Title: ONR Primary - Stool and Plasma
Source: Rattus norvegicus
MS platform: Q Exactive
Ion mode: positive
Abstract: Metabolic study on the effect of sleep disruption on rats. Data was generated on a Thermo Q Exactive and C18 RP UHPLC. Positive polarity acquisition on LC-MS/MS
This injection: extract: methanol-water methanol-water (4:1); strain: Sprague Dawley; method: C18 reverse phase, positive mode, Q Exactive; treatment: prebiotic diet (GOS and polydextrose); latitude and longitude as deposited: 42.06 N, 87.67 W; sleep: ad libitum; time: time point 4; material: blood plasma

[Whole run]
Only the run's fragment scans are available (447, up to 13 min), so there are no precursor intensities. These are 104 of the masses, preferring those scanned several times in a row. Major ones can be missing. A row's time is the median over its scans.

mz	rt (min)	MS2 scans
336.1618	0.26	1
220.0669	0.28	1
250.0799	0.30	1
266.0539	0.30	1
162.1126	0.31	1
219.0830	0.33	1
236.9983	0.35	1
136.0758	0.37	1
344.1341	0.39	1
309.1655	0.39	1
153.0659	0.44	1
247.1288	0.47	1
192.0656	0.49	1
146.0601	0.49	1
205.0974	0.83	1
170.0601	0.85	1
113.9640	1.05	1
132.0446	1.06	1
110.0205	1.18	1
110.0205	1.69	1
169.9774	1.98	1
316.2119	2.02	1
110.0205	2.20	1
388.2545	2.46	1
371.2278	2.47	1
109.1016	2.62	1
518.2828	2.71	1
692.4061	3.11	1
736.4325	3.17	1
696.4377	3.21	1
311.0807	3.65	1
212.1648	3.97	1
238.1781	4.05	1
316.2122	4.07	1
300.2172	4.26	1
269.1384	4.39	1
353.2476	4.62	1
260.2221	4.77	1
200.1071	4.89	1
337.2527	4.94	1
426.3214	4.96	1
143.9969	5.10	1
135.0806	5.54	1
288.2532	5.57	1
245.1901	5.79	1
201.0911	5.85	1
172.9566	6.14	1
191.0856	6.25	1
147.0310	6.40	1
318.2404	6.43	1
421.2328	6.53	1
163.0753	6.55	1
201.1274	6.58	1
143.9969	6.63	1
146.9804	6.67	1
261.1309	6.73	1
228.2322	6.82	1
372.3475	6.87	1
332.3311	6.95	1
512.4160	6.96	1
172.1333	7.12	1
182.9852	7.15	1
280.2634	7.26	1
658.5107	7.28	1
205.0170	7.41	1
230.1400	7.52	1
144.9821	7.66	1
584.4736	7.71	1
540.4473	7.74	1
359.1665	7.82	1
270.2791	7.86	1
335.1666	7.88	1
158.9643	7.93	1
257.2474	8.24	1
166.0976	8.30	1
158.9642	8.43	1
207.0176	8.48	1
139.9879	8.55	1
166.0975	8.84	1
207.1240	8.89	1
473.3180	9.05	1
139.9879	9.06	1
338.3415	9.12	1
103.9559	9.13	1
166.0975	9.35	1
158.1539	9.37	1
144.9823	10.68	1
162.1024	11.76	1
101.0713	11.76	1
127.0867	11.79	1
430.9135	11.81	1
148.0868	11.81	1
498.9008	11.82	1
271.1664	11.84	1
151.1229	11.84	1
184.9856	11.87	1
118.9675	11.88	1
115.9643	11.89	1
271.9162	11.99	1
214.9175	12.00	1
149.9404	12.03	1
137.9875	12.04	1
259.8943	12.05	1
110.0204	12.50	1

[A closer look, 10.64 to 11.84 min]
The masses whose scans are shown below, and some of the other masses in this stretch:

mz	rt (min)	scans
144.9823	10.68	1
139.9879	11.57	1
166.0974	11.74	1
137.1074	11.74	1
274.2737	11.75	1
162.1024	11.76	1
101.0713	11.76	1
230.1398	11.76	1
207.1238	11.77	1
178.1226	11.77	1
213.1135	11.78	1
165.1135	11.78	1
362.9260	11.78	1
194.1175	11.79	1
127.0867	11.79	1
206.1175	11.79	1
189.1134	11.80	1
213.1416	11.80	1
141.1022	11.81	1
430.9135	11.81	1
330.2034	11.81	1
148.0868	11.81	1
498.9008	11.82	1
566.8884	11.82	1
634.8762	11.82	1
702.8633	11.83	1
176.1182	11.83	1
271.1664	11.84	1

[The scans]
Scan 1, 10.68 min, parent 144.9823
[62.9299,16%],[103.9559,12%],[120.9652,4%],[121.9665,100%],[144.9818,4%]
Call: Likely inorganic or metal-containing ion.

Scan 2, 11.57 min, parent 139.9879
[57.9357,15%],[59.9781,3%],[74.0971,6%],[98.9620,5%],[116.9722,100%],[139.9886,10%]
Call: Likely inorganic or metal-containing ion. A better scan would help confirm this.

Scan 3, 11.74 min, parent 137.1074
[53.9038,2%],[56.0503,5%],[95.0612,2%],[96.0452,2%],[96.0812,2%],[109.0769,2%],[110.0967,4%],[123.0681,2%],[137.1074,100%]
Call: Ion formula C8H13N2+; adduct and structure open. A better scan would help confirm this.
Assigned peaks:
56.0503: C3H6N+ (C5H7N lost)
95.0612: C5H7N2+ (C3H6 lost)
96.0812: C6H10N+ (C2H3N lost)
109.0769: C6H9N2+ (C2H4 lost)
110.0967: C7H12N+ (HCN lost)
137.1074: C8H13N2+ (precursor)

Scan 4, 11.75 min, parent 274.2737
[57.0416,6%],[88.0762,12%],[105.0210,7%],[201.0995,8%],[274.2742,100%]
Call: Tentative composition C16H36NO2+.

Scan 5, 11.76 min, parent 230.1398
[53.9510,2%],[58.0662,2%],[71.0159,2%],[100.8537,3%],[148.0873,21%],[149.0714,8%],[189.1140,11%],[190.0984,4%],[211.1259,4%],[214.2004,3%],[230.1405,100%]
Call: Tentative composition C12H16N5+.
Assigned peaks:
58.0662: C3H8N+
148.0873: C8H10N3+ (C4H6N2 lost)
189.1140: C10H13N4+ (C2H3N lost)
230.1405: C12H16N5+ (precursor)

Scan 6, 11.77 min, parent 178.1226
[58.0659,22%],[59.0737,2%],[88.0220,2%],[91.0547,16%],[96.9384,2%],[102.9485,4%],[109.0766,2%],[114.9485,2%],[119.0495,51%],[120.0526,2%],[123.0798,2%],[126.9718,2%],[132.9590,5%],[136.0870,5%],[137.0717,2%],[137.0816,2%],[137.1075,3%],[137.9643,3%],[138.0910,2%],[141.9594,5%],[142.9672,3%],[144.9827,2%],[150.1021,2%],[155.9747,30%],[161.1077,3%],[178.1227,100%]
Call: C11H16NO+; most likely C11H16NO as [M]+. No structure assigned.
Assigned peaks:
58.0659: C3H8N+
91.0547: C7H7+ (C4H9NO lost)
119.0495: C8H7O+ (C3H9N lost)
138.0910: C8H12NO+ (C3H4 lost)
178.1227: C11H16NO+ (precursor)
Possible structures for C11H16NO [M]+ (probability):
trimethyl(phenacyl)azanium, C[N+](C)(C)CC(=O)c1ccccc1 (0.15)
(2-formylphenyl)methyl-trimethylazanium, C[N+](C)(C)Cc1ccccc1C=O (0.13)
(4-formylphenyl)methyl-trimethylazanium, C[N+](C)(C)Cc1ccc(C=O)cc1 (0.04)
not listed (0.68)

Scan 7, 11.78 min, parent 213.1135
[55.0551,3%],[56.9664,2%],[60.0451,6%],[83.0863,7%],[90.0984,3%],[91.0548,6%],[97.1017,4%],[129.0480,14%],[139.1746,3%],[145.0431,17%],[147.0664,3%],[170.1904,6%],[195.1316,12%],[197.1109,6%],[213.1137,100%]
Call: Ion formula C12H13N4+; adduct and structure open. Another ion of the same compound would help confirm this.

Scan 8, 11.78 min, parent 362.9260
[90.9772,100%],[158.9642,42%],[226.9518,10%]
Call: Likely salt cluster ion.

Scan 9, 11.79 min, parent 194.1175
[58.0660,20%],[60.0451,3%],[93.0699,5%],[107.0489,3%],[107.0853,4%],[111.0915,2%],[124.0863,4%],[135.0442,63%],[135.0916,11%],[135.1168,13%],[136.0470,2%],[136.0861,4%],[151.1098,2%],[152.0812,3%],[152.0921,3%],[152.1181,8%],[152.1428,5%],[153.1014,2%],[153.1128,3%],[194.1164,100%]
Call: Mass differences fit C3H9N to 135.0442. Low-mass fragments fit 152.1181 C8H14N3+, 135.1168 C10H15+, 135.0916 C8H11N2+, 107.0853 C8H11+, 93.0699 C7H9+. No formula scored well. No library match.

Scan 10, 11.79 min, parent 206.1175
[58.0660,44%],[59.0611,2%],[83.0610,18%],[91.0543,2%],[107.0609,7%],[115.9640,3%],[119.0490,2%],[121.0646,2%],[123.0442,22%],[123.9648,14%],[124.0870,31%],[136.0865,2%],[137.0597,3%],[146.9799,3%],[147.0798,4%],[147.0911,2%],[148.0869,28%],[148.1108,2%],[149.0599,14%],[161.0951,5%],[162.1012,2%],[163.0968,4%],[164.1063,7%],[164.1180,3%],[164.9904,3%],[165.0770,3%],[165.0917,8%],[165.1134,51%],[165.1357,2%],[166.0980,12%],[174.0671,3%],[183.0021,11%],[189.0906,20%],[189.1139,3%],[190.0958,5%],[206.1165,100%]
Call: Mass differences fit NH3 to 189.0906, C2H2O to 164.1063. Low-mass fragments fit 166.0980 C8H12N3O+, 165.1134 C8H13N4+, 165.0917 C10H13O2+, 165.0770 C7H9N4O+, 148.0869 C8H10N3+, 123.0442 C7H7O2+, 83.0610 C4H7N2+. No formula scored well. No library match.

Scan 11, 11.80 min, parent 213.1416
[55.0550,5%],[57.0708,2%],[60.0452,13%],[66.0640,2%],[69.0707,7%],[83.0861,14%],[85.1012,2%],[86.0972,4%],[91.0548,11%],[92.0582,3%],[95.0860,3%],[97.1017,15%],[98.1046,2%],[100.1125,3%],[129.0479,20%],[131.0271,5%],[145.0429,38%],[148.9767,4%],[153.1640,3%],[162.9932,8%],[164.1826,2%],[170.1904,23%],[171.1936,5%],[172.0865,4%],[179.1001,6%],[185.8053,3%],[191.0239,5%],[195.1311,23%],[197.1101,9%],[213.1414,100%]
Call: Mass differences fit H2O to 195.1311. Low-mass fragments fit 153.1640 C11H21+, 100.1125 C6H14N+, 97.1017 C7H13+, 95.0860 C7H11+, 85.1012 C6H13+, 83.0861 C6H11+. No formula scored well. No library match.

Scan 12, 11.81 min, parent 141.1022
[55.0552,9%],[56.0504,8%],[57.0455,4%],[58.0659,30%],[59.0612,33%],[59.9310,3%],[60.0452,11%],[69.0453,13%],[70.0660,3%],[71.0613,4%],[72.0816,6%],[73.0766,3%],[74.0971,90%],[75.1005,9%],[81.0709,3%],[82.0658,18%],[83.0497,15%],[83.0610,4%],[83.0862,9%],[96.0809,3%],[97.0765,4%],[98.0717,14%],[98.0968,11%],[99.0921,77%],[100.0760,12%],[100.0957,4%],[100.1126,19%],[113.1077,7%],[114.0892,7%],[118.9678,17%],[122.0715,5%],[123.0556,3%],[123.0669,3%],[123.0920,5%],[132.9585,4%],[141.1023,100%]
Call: C7H13N2O+; most likely C7H12N2O as [M+H]+. No structure assigned.
Assigned peaks:
55.0552: C4H7+ (C3H6N2O lost)
56.0504: C3H6N+ (C4H7NO lost)
57.0455: C2H5N2+ (C5H8O lost)
58.0659: C3H8N+ (C4H5NO lost)
59.0612: C2H7N2+ (C5H6O lost)
60.0452: C2H6NO+ (C5H7N lost)
69.0453: C3H5N2+ (C4H8O lost)
71.0613: C3H7N2+ (C4H6O lost)
72.0816: C4H10N+ (C3H3NO lost)
74.0971: C4H12N+ (C3HNO lost)
82.0658: C5H8N+ (C2H5NO lost)
83.0497: C5H7O+ (C2H6N2 lost)
83.0610: C4H7N2+ (C3H6O lost)
83.0862: C6H11+ (CH2N2O lost)
97.0765: C5H9N2+ (C2H4O lost)
98.0968: C6H12N+ (HNCO lost)
99.0921: C5H11N2+ (C2H2O lost)
100.0760: C5H10NO+ (C2H3N lost)
113.1077: C6H13N2+ (CO lost)
123.0920: C7H11N2+ (H2O lost)
141.1023: C7H13N2O+ (precursor)

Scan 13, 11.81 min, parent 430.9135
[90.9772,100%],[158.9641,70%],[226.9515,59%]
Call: Likely salt cluster ion.

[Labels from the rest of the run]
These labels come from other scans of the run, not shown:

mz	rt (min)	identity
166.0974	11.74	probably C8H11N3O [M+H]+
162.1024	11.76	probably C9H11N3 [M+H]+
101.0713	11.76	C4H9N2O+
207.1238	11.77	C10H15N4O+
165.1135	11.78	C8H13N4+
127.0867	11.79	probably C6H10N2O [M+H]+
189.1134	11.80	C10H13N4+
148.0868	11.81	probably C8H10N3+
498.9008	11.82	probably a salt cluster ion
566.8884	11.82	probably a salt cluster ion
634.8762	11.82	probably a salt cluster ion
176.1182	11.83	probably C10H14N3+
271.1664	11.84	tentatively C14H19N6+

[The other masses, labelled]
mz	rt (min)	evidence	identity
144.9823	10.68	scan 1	probably an inorganic or metal-containing ion
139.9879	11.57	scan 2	probably an inorganic or metal-containing ion
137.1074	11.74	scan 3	probably C8H13N2+
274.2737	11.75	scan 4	tentatively C16H36NO2+
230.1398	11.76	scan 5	tentatively C12H16N5+
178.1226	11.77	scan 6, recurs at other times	probably C11H16NO [M]+ (perhaps background, or a peak's tail)
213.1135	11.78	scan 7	probably C12H13N4+
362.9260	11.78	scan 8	probably a salt cluster ion
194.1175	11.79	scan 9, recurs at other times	unknown (perhaps background, or a peak's tail)
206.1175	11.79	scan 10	unknown
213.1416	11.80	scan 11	unknown
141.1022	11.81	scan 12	probably C7H12N2O [M+H]+
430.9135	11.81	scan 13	probably a salt cluster ion
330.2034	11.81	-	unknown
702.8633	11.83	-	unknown